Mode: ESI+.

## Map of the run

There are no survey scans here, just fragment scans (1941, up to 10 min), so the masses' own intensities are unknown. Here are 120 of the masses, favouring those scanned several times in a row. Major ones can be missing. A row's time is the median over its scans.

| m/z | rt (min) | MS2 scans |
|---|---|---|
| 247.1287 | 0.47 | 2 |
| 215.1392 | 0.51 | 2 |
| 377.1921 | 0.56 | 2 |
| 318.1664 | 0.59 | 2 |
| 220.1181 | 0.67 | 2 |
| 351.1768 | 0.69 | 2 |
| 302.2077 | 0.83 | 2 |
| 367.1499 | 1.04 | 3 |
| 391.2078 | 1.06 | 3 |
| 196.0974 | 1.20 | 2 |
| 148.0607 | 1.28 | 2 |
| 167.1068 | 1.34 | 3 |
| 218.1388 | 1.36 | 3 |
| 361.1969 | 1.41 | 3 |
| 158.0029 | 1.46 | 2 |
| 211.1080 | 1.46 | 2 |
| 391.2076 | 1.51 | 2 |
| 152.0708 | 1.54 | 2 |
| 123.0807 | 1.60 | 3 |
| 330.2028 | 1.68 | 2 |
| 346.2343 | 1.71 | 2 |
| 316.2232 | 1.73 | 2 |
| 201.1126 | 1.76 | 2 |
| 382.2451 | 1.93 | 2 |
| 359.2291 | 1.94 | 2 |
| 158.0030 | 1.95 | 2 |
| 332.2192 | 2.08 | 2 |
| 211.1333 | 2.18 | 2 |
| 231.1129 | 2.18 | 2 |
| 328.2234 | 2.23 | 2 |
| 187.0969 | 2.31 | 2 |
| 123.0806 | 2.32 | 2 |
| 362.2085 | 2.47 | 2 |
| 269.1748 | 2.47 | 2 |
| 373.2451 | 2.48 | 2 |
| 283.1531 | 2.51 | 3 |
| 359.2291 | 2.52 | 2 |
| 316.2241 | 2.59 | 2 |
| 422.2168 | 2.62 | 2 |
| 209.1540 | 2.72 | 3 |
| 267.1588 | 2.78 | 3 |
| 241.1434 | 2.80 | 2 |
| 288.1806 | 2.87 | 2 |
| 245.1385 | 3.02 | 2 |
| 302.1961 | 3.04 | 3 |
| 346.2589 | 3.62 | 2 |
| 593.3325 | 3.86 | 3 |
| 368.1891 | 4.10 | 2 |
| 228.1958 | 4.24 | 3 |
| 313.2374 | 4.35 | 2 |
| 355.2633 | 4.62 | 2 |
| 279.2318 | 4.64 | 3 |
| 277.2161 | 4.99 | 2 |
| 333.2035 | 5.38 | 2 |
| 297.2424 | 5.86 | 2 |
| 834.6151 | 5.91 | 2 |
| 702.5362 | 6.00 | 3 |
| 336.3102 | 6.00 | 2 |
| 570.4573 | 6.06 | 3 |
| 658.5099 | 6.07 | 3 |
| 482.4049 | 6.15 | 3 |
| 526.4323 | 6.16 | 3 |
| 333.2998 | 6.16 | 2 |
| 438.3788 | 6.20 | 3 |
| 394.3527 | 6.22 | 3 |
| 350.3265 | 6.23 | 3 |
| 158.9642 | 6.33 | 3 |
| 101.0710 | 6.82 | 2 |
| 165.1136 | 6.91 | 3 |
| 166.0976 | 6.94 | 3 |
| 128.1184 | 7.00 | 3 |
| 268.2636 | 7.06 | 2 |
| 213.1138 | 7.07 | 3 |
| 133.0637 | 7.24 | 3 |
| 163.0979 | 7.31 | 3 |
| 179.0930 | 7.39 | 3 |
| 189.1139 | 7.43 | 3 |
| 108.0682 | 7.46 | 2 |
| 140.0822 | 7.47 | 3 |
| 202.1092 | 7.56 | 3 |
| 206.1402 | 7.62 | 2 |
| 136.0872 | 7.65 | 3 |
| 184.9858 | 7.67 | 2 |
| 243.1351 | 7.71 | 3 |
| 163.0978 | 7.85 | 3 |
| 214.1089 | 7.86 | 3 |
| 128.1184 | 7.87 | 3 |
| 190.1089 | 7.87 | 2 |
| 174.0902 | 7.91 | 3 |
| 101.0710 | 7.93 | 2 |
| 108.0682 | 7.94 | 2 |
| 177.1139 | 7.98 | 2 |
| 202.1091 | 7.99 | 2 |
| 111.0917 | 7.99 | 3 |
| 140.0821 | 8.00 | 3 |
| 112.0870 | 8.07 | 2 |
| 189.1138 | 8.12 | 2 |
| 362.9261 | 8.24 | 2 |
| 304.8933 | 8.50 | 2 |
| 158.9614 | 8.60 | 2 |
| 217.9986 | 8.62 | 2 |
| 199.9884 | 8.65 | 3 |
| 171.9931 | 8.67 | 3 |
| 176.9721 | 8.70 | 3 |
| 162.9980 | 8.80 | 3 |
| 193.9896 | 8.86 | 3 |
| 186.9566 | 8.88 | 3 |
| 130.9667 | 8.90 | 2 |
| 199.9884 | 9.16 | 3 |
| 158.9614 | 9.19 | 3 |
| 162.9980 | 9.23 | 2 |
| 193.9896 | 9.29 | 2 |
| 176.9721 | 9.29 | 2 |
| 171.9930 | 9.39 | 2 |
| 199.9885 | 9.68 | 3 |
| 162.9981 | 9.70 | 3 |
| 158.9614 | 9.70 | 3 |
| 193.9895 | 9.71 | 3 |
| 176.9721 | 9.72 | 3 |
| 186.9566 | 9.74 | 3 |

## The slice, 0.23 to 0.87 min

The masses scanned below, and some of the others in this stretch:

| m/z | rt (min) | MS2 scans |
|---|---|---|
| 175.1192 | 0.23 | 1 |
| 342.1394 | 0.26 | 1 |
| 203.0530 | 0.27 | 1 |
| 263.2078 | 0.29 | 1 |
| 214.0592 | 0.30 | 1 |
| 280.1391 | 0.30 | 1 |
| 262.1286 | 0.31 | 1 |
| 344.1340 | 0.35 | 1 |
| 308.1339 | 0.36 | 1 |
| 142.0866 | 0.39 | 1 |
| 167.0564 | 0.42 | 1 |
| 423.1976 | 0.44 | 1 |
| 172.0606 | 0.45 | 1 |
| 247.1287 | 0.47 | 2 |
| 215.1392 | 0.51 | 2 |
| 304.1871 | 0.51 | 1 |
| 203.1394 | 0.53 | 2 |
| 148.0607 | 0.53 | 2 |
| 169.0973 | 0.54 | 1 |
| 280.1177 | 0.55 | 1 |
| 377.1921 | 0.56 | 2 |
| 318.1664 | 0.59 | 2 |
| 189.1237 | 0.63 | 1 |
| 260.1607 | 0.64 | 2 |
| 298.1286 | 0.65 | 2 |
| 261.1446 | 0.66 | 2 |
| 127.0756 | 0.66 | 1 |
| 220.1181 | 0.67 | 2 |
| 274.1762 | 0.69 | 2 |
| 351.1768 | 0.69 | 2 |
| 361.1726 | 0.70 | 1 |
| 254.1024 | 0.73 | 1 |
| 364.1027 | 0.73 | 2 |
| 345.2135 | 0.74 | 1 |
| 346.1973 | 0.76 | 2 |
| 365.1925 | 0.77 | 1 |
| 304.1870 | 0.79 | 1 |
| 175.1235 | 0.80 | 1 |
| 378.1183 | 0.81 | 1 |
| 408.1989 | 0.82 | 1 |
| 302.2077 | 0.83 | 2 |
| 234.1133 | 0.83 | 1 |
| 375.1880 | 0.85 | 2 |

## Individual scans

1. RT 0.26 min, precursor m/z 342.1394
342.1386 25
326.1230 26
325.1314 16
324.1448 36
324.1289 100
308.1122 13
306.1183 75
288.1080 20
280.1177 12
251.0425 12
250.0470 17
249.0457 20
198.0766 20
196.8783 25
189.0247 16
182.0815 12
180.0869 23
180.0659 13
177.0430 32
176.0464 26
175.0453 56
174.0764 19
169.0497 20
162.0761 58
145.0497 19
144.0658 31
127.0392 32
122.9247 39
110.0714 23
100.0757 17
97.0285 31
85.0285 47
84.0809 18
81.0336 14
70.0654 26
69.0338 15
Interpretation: Tentative composition C12H24NO10+. Estimated probability 0.80.
Peak assignments:
- m/z 342.1386 C12H24NO10+ precursor
- m/z 324.1289 C12H22NO9+ (H2O lost)
- m/z 306.1183 C12H20NO8+ (2 H2O lost)
- m/z 288.1080 C12H18NO7+ (3 H2O lost)
- m/z 198.0766 C9H12NO4+
- m/z 182.0815 C9H12NO3+
- m/z 180.0869 C6H14NO5+
- m/z 180.0659 C9H10NO3+
- m/z 177.0430 C9H7NO3+•
- m/z 174.0764 C7H12NO4+
- m/z 169.0497 C8H9O4+
- m/z 162.0761 C6H12NO4+
- m/z 145.0497 C6H9O4+
- m/z 144.0658 C6H10NO3+
- m/z 127.0392 C6H7O3+
- m/z 100.0757 C5H10NO+
- m/z 97.0285 C5H5O2+
- m/z 85.0285 C4H5O2+
- m/z 84.0809 C5H10N+
- m/z 81.0336 C5H5O+
- m/z 70.0654 C4H8N+
- m/z 69.0338 C4H5O+
Structure candidates for C12H23NO10 [M+H]+, most likely first:
- lactosamine, NC(C=O)C(O)C(O)C(CO)OC1OC(CO)C(O)C(O)C1O 0.05
- Trehalosamine, NC1C(OC2OC(CO)C(O)C(O)C2O)OC(CO)C(O)C1O 0.04
- NC(C=O)C(O)C(OC1OC(CO)C(O)C(O)C1O)C(O)CO 0.04
- none of these 0.87

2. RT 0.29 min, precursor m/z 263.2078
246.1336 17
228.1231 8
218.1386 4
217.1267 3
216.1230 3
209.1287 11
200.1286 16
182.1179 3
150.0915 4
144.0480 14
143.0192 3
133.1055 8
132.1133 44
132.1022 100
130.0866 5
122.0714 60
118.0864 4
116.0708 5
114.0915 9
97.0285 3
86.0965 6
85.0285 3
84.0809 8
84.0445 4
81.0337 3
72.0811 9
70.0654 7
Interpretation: Tentative composition C11H27N4O3+. Another ion of the same compound would help confirm this. Estimated probability 0.90.
Peak assignments:
- m/z 132.1133 C5H14N3O+
- m/z 132.1022 C6H14NO2+
- m/z 130.0866 C6H12NO2+
- m/z 122.0714 C6H8N3+
- m/z 116.0708 C5H10NO2+
- m/z 114.0915 C6H12NO+
- m/z 86.0965 C5H12N+
- m/z 84.0809 C5H10N+
- m/z 72.0811 C4H10N+
- m/z 70.0654 C4H8N+

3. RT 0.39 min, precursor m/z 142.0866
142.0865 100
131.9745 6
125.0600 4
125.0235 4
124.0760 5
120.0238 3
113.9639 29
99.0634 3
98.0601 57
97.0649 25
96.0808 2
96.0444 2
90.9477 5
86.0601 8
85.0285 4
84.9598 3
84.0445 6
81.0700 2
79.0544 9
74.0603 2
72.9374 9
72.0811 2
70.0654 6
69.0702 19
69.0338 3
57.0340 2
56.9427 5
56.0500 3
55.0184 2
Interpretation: Tentative composition C7H12NO2+. Estimated probability 0.78.
Peak assignments:
- m/z 142.0865 C7H12NO2+ precursor
- m/z 125.0600 C7H9O2+ (NH3 lost)
- m/z 124.0760 C7H10NO+ (H2O lost)
- m/z 98.0601 C5H8NO+ (C2H4O lost)
- m/z 97.0649 C6H9O+ (CH3NO lost)
- m/z 96.0808 C6H10N+ (CH2O2 lost)
- m/z 86.0601 C4H8NO+ (C3H4O lost)
- m/z 85.0285 C4H5O2+ (C3H7N lost)
- m/z 84.0445 C4H6NO+ (C3H6O lost)
- m/z 81.0700 C6H9+ (CH3NO2 lost)
- m/z 79.0544 C6H7+ (CH5NO2 lost)
- m/z 70.0654 C4H8N+ (C3H4O2 lost)
- m/z 69.0702 C5H9+ (C2H3NO2 lost)
- m/z 69.0338 C4H5O+ (C3H7NO lost)
- m/z 57.0340 C3H5O+ (C4H7NO lost)
- m/z 56.0500 C3H6N+ (C4H6O2 lost)

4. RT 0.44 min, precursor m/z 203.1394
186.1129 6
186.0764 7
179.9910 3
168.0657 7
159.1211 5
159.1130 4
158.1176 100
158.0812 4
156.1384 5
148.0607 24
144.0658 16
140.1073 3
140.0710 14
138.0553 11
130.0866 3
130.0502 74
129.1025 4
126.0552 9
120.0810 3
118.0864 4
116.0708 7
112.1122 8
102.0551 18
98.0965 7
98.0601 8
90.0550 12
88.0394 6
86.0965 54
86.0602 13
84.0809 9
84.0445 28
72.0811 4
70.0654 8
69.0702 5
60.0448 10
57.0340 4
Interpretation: C9H19N2O3+; most likely C9H18N2O3 as [M+H]+. No structure assigned. Estimated probability 0.74. Likely class: Carboxylic acids and derivatives.
Peak assignments:
- m/z 186.1129 C9H16NO3+ (NH3 lost)
- m/z 158.1176 C8H16NO2+ (CH3NO lost)
- m/z 158.0812 C7H12NO3+ (C2H7N lost)
- m/z 144.0658 C6H10NO3+ (C3H9N lost)
- m/z 140.0710 C7H10NO2+
- m/z 130.0502 C5H8NO3+ (C4H11N lost)
- m/z 126.0552 C6H8NO2+
- m/z 118.0864 C5H12NO2+ (C4H7NO lost)
- m/z 116.0708 C5H10NO2+ (C4H9NO lost)
- m/z 112.1122 C7H14N+ (C2H5NO3 lost)
- m/z 102.0551 C4H8NO2+
- m/z 98.0965 C6H12N+
- m/z 98.0601 C5H8NO+
- m/z 90.0550 C3H8NO2+
- m/z 88.0394 C3H6NO2+
- m/z 86.0965 C5H12N+
- m/z 86.0602 C4H8NO+
- m/z 84.0809 C5H10N+
- m/z 84.0445 C4H6NO+
- m/z 72.0811 C4H10N+
- m/z 70.0654 C4H8N+
- m/z 69.0702 C5H9+
- m/z 60.0448 C2H6NO+

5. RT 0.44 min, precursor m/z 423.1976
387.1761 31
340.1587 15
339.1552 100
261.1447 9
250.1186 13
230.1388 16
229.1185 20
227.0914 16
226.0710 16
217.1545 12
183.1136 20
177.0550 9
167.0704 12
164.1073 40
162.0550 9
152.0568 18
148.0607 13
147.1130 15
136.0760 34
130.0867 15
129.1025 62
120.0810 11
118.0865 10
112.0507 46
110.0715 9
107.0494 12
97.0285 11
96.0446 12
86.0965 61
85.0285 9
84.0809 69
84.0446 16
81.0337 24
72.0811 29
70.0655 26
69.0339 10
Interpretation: Precursor loses 2 H2O to 387.1761. Candidate ion formulas, none certain: C17H31N2O10+ 0.85. Top candidate: [M+H]+ of C17H30N2O10. Assuming C17H31N2O10+: fragment formulas: 387.1761 C17H27N2O8+, 339.1552 C16H23N2O6+, 261.1447 C11H21N2O5+, 230.1388 C11H20NO4+, 229.1185 C10H17N2O4+, 227.0914 C11H15O5+, 226.0710 C10H12NO5+, 217.1545 C10H21N2O3+, 183.1136 C9H15N2O2+, 177.0550 C10H9O3+, 167.0704 C9H11O3+, 164.1073 C10H14NO+, 162.0550 C9H8NO2+, 148.0607 C5H10NO4+, 147.1130 C6H15N2O2+, 136.0760 C8H10NO+, 130.0867 C6H12NO2+, 129.1025 C6H13N2O+, 120.0810 C8H10N+, 118.0865 C5H12NO2+, 107.0494 C7H7O+, 97.0285 C5H5O2+, 96.0446 C5H6NO+, 86.0965 C5H12N+, 85.0285 C4H5O2+, 84.0809 C5H10N+, 84.0446 C4H6NO+, 81.0337 C5H5O+, 72.0811 C4H10N+, 70.0655 C4H8N+, 69.0339 C4H5O+. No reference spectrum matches.

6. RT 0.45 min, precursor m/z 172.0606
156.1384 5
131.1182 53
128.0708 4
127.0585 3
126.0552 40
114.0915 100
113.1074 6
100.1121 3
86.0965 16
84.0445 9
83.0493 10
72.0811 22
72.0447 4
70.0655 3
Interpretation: Tentative composition C7H10NO4+. Much of the strong signal is not assigned to this ion.

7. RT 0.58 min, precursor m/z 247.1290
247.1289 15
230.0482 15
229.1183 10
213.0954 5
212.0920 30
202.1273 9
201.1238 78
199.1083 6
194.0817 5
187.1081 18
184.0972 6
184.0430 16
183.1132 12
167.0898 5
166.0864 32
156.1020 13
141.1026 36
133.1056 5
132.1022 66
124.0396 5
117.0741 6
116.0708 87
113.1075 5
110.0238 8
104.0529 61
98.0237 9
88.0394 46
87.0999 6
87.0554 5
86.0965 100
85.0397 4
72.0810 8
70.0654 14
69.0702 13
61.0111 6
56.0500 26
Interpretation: Tentatively Asp-Ile, CCC(C)C(NC(=O)C(N)CC(=O)O)C(=O)O or a related isomer (C10H18N2O5, [M+H]+). Estimated probability 0.63. Likely class: Carboxylic acids and derivatives.
Peak assignments:
- m/z 247.1289 C10H19N2O5+ precursor
- m/z 229.1183 C10H17N2O4+ (H2O lost)
- m/z 212.0920 C10H14NO4+ (H2O + NH3 lost)
- m/z 201.1238 C9H17N2O3+ (CH2O2 lost)
- m/z 199.1083 C9H15N2O3+ (CH4O2 lost)
- m/z 194.0817 C10H12NO3+ (2 H2O + NH3 lost)
- m/z 187.1081 C8H15N2O3+ (C2H4O2 lost)
- m/z 184.0972 C9H14NO3+ (CH5NO2 lost)
- m/z 183.1132 C9H15N2O2+ (CH2O2 + H2O lost)
- m/z 166.0864 C9H12NO2+
- m/z 156.1020 C8H14NO2+ (C2H5NO3 lost)
- m/z 141.1026 C7H13N2O+
- m/z 132.1022 C6H14NO2+
- m/z 124.0396 C6H6NO2+
- m/z 116.0708 C5H10NO2+
- m/z 113.1075 C6H13N2+
- m/z 110.0238 C5H4NO2+
- m/z 98.0237 C4H4NO2+
- m/z 88.0394 C3H6NO2+
- m/z 87.0554 C3H7N2O+
- m/z 86.0965 C5H12N+
- m/z 85.0397 C3H5N2O+
- m/z 72.0810 C4H10N+
- m/z 70.0654 C4H8N+
- m/z 69.0702 C5H9+
- m/z 56.0500 C3H6N+

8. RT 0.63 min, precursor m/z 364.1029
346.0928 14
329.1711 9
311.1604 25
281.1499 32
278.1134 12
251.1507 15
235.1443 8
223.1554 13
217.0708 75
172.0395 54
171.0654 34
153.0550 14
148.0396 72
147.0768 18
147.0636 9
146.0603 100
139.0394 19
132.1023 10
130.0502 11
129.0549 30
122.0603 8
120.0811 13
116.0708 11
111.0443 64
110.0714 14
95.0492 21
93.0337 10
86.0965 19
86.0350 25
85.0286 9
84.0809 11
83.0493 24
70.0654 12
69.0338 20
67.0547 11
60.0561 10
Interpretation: C17H18NO8+; most likely C17H17NO8 as [M+H]+. No structure assigned. Estimated probability 0.81.
Peak assignments:
- m/z 346.0928 C17H16NO7+ (H2O lost)
- m/z 217.0708 C9H13O6+
- m/z 172.0395 C10H6NO2+
- m/z 171.0654 C8H11O4+
- m/z 153.0550 C8H9O3+
- m/z 148.0396 C8H6NO2+
- m/z 146.0603 C9H8NO+
- m/z 139.0394 C7H7O3+
- m/z 130.0502 C5H8NO3+
- m/z 129.0549 C6H9O3+
- m/z 122.0603 C7H8NO+
- m/z 120.0811 C8H10N+
- m/z 116.0708 C5H10NO2+
- m/z 111.0443 C6H7O2+
- m/z 95.0492 C6H7O+
- m/z 93.0337 C6H5O+
- m/z 86.0965 C5H12N+
- m/z 85.0286 C4H5O2+
- m/z 84.0809 C5H10N+
- m/z 83.0493 C5H7O+
- m/z 70.0654 C4H8N+
- m/z 69.0338 C4H5O+
- m/z 67.0547 C5H7+

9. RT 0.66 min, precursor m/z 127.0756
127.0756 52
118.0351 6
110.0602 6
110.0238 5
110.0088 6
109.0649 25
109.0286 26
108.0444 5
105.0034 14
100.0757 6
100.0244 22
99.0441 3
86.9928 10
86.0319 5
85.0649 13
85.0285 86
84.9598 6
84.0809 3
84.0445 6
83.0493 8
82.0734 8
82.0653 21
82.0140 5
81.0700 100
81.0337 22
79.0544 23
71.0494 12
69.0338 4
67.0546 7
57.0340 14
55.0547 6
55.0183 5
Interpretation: C7H11O2+; most likely C7H10O2 as [M+H]+. No structure assigned. Estimated probability 0.75.
Peak assignments:
- m/z 127.0756 C7H11O2+ precursor
- m/z 109.0649 C7H9O+ (H2O lost)
- m/z 85.0649 C5H9O+ (C2H2O lost)
- m/z 85.0285 C4H5O2+ (C3H6 lost)
- m/z 83.0493 C5H7O+ (C2H4O lost)
- m/z 81.0700 C6H9+ (CH2O2 lost)
- m/z 81.0337 C5H5O+ (C2H6O lost)
- m/z 79.0544 C6H7+ (CH4O2 lost)
- m/z 71.0494 C4H7O+ (C3H4O lost)
- m/z 69.0338 C4H5O+ (C3H6O lost)
- m/z 67.0546 C5H7+ (C2H4O2 lost)
- m/z 57.0340 C3H5O+ (C4H6O lost)
- m/z 55.0547 C4H7+ (C3H4O2 lost)
- m/z 55.0183 C3H3O+ (C4H8O lost)
Structure candidates for C7H10O2 [M+H]+, most likely first:
- 2-oxohept-3-enal, CCCC=CC(=O)C=O 0.08
- 5-propylfuran-3-one, CCCC1=CC(=O)CO1 0.06
- 2-propylbut-2-enedial, CCCC(C=O)=CC=O 0.04
- 4-oxohept-2-enal, CCCC(=O)C=CC=O 0.04
- none of these 0.78

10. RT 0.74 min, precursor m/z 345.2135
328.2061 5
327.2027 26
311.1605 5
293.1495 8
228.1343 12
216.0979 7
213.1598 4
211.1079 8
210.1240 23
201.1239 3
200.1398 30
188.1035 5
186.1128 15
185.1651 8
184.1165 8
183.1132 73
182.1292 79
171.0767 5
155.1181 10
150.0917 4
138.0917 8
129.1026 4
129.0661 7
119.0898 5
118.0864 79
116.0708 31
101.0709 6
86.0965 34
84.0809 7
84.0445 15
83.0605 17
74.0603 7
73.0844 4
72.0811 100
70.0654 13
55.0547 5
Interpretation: Tentatively Gln-Val-Val, CC(C)C(NC(=O)C(NC(=O)C(N)CCC(N)=O)C(C)C)C(=O)O or a related isomer (C15H28N4O5, [M+H]+). Estimated probability 0.51.
Peak assignments:
- m/z 327.2027 C15H27N4O4+ (H2O lost)
- m/z 228.1343 C10H18N3O3+
- m/z 216.0979 C8H14N3O4+
- m/z 211.1079 C10H15N2O3+
- m/z 210.1240 C10H16N3O2+
- m/z 200.1398 C9H18N3O2+
- m/z 188.1035 C7H14N3O3+
- m/z 186.1128 C9H16NO3+
- m/z 185.1651 C10H21N2O+
- m/z 183.1132 C9H15N2O2+
- m/z 182.1292 C9H16N3O+
- m/z 171.0767 C7H11N2O3+
- m/z 155.1181 C8H15N2O+
- m/z 138.0917 C8H12NO+
- m/z 129.0661 C5H9N2O2+
- m/z 118.0864 C5H12NO2+
- m/z 116.0708 C5H10NO2+
- m/z 101.0709 C4H9N2O+
- m/z 86.0965 C5H12N+
- m/z 84.0809 C5H10N+
- m/z 84.0445 C4H6NO+
- m/z 83.0605 C4H7N2+
- m/z 74.0603 C3H8NO+
- m/z 72.0811 C4H10N+
- m/z 70.0654 C4H8N+
- m/z 55.0547 C4H7+
Structure candidates for C15H28N4O5 [M+H]+, most likely first:
- Gln-Val-Val, CC(C)C(NC(=O)C(NC(=O)C(N)CCC(N)=O)C(C)C)C(=O)O 0.39
- none of these 0.61

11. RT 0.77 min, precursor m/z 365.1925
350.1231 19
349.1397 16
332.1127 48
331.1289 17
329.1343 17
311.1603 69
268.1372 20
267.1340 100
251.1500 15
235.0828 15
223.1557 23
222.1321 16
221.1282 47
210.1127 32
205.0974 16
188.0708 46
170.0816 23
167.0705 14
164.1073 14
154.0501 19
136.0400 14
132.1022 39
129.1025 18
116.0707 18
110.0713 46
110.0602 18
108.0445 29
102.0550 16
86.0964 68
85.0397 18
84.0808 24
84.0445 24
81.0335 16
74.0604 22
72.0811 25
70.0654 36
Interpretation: Precursor loses 3 H2O to 311.1603. By mass alone: 170.0816 C8H12NO3+, 164.1073 C10H14NO+, 154.0501 C7H8NO3+, 132.1022 C6H14NO2+, 129.1025 C6H13N2O+, 116.0707 C5H10NO2+, 110.0713 C5H8N3+, 110.0602 C6H8NO+, 108.0445 C6H6NO+, 102.0550 C4H8NO2+, 86.0964 C5H12N+, 85.0397 C3H5N2O+, 84.0808 C5H10N+, 84.0445 C4H6NO+, 81.0335 C5H5O+, 74.0604 C3H8NO+, 72.0811 C4H10N+, 70.0654 C4H8N+. Possible markers: 110.0713 (histidine immonium), 86.0964 (leucine or isoleucine immonium), 84.0808 (lysine or pipecolate immonium). No formula scored well. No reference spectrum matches.

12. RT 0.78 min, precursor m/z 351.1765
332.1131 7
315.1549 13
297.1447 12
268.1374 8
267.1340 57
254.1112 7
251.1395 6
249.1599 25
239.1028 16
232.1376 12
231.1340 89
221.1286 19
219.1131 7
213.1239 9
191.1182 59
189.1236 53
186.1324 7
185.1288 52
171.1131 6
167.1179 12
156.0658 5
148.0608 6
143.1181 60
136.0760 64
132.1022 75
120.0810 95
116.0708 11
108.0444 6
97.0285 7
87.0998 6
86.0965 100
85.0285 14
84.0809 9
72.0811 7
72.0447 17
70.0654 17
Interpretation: Tentative composition C14H27N2O8+. Estimated probability 0.74.
Peak assignments:
- m/z 315.1549 C14H23N2O6+ (2 H2O lost)
- m/z 297.1447 C14H21N2O5+ (3 H2O lost)
- m/z 267.1340 C13H19N2O4+
- m/z 251.1395 C13H19N2O3+
- m/z 239.1028 C11H15N2O4+
- m/z 231.1340 C10H19N2O4+
- m/z 221.1286 C12H17N2O2+
- m/z 219.1131 C12H15N2O2+
- m/z 213.1239 C10H17N2O3+
- m/z 191.1182 C11H15N2O+
- m/z 189.1236 C8H17N2O3+
- m/z 185.1288 C9H17N2O2+
- m/z 171.1131 C8H15N2O2+
- m/z 167.1179 C9H15N2O+
- m/z 156.0658 C7H10NO3+
- m/z 148.0608 C5H10NO4+
- m/z 143.1181 C7H15N2O+
- m/z 136.0760 C8H10NO+
- m/z 132.1022 C6H14NO2+
- m/z 120.0810 C8H10N+
- m/z 116.0708 C5H10NO2+
- m/z 108.0444 C6H6NO+
- m/z 97.0285 C5H5O2+
- m/z 86.0965 C5H12N+
- m/z 85.0285 C4H5O2+
- m/z 84.0809 C5H10N+
- m/z 72.0811 C4H10N+
- m/z 72.0447 C3H6NO+
- m/z 70.0654 C4H8N+

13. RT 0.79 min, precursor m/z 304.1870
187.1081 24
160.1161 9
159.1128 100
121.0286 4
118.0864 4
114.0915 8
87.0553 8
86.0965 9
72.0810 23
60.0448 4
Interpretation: Tentatively Ser-Val-Val, CC(C)C(NC(=O)C(NC(=O)C(N)CO)C(C)C)C(=O)O or a related isomer (C13H25N3O5, [M+H]+). Estimated probability 0.66.
Peak assignments:
- m/z 187.1081 C8H15N2O3+
- m/z 159.1128 C7H15N2O2+
- m/z 118.0864 C5H12NO2+
- m/z 114.0915 C6H12NO+
- m/z 87.0553 C3H7N2O+
- m/z 86.0965 C5H12N+
- m/z 72.0810 C4H10N+
- m/z 60.0448 C2H6NO+

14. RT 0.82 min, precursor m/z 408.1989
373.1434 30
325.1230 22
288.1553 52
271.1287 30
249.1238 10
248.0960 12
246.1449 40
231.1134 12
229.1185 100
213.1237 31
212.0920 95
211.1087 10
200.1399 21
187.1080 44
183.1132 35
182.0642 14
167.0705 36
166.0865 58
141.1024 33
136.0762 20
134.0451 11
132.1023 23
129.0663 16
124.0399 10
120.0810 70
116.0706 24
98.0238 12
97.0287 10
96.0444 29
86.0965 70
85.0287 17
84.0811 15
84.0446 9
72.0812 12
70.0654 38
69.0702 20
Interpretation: C16H30N3O9+; most likely C16H29N3O9 as [M+H]+. No structure assigned. Estimated probability 0.73.
Peak assignments:
- m/z 288.1553 C12H22N3O5+
- m/z 271.1287 C12H19N2O5+
- m/z 249.1238 C13H17N2O3+
- m/z 246.1449 C10H20N3O4+
- m/z 231.1134 C13H15N2O2+
- m/z 229.1185 C10H17N2O4+
- m/z 213.1237 C10H17N2O3+
- m/z 212.0920 C10H14NO4+
- m/z 211.1087 C10H15N2O3+
- m/z 200.1399 C9H18N3O2+
- m/z 187.1080 C8H15N2O3+
- m/z 183.1132 C9H15N2O2+
- m/z 167.0705 C9H11O3+
- m/z 166.0865 C9H12NO2+
- m/z 141.1024 C7H13N2O+
- m/z 136.0762 C8H10NO+
- m/z 134.0451 C4H8NO4+
- m/z 132.1023 C6H14NO2+
- m/z 129.0663 C5H9N2O2+
- m/z 124.0399 C6H6NO2+
- m/z 120.0810 C8H10N+
- m/z 116.0706 C5H10NO2+
- m/z 98.0238 C4H4NO2+
- m/z 97.0287 C5H5O2+
- m/z 96.0444 C5H6NO+
- m/z 86.0965 C5H12N+
- m/z 85.0287 C4H5O2+
- m/z 84.0811 C5H10N+
- m/z 84.0446 C4H6NO+
- m/z 72.0812 C4H10N+
- m/z 70.0654 C4H8N+
- m/z 69.0702 C5H9+

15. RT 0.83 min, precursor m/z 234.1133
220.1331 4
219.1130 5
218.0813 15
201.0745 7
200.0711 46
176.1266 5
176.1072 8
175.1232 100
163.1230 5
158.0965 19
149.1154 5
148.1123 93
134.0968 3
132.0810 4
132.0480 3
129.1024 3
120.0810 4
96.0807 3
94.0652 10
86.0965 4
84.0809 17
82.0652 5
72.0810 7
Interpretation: Precursor loses C3H2O3 to 148.1123. By mass alone: 158.0965 C11H12N+, 148.1123 C10H14N+, 94.0652 C6H8N+, 84.0809 C5H10N+, 72.0810 C4H10N+. Possible markers: 84.0809 (lysine or pipecolate immonium). No formula scored well. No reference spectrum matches.

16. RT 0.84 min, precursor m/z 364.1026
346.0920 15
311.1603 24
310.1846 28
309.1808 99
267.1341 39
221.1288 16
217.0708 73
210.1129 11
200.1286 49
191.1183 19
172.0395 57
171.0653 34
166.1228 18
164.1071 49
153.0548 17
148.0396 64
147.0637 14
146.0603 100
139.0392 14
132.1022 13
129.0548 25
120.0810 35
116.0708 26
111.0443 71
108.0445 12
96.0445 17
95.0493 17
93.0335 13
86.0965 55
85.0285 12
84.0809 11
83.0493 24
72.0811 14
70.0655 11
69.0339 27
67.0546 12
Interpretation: Tentative composition C17H18NO8+. Estimated probability 0.80.
Peak assignments:
- m/z 346.0920 C17H16NO7+ (H2O lost)
- m/z 217.0708 C9H13O6+
- m/z 172.0395 C10H6NO2+
- m/z 171.0653 C8H11O4+
- m/z 164.1071 C10H14NO+
- m/z 153.0548 C8H9O3+
- m/z 148.0396 C8H6NO2+
- m/z 146.0603 C9H8NO+
- m/z 139.0392 C7H7O3+
- m/z 129.0548 C6H9O3+
- m/z 120.0810 C8H10N+
- m/z 116.0708 C5H10NO2+
- m/z 111.0443 C6H7O2+
- m/z 108.0445 C6H6NO+
- m/z 96.0445 C5H6NO+
- m/z 95.0493 C6H7O+
- m/z 93.0335 C6H5O+
- m/z 86.0965 C5H12N+
- m/z 85.0285 C4H5O2+
- m/z 84.0809 C5H10N+
- m/z 83.0493 C5H7O+
- m/z 72.0811 C4H10N+
- m/z 70.0655 C4H8N+
- m/z 69.0339 C4H5O+
- m/z 67.0546 C5H7+

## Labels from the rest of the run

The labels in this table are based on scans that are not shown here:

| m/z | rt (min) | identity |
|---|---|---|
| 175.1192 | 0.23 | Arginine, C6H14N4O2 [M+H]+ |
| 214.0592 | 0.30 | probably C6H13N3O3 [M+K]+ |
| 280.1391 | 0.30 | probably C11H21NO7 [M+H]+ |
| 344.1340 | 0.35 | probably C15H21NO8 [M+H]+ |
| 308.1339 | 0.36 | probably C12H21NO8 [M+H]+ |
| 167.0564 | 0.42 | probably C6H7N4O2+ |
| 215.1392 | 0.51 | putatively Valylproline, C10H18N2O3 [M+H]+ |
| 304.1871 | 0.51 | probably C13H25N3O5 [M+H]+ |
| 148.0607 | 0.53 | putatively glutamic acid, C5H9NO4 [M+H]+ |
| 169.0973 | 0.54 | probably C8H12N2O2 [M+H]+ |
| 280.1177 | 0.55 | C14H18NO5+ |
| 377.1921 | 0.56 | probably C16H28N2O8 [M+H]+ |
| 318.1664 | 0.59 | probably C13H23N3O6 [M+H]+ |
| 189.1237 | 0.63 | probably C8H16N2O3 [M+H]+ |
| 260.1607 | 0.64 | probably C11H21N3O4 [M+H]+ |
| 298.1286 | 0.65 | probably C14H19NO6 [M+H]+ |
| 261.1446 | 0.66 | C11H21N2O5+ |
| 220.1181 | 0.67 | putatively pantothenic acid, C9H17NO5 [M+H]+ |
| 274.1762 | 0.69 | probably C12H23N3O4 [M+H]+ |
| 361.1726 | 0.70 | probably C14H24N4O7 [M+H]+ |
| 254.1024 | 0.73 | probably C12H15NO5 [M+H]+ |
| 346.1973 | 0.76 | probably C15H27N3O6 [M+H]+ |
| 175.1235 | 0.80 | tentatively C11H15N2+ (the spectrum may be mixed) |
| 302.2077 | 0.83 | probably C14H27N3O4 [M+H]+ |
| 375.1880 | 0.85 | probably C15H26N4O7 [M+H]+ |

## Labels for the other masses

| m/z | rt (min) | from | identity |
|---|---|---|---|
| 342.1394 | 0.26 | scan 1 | tentatively C12H24NO10+ |
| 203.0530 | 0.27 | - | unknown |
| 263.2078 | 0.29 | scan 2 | tentatively C11H27N4O3+ |
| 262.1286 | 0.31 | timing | probably [M+H-H2O]+ of the molecule that gives 280.1391 (C11H21NO7) |
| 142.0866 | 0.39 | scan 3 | tentatively C7H12NO2+ |
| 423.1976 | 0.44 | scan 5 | unknown |
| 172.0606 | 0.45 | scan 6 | tentatively C7H10NO4+ (the spectrum may be mixed) |
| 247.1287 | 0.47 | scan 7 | tentatively Asp-Ile or an isomer, C10H18N2O5 [M+H]+ |
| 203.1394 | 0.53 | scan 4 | probably C9H18N2O3 [M+H]+ |
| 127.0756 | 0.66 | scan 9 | probably C7H10O2 [M+H]+ |
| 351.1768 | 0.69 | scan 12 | tentatively C14H27N2O8+ |
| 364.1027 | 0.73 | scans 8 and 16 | probably C17H17NO8 [M+H]+ |
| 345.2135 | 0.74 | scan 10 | tentatively Gln-Val-Val or an isomer, C15H28N4O5 [M+H]+ |
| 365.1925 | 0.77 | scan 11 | unknown |
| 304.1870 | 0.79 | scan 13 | tentatively Ser-Val-Val or an isomer, C13H25N3O5 [M+H]+ |
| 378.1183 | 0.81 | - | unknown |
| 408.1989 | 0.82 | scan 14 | probably C16H29N3O9 [M+H]+ |
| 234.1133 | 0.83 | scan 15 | unknown |

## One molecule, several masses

- At 0.30 min, 2 masses probably come from one molecule, C11H21NO7: 280.1391 [M+H]+ and 262.1286 [M+H-H2O]+.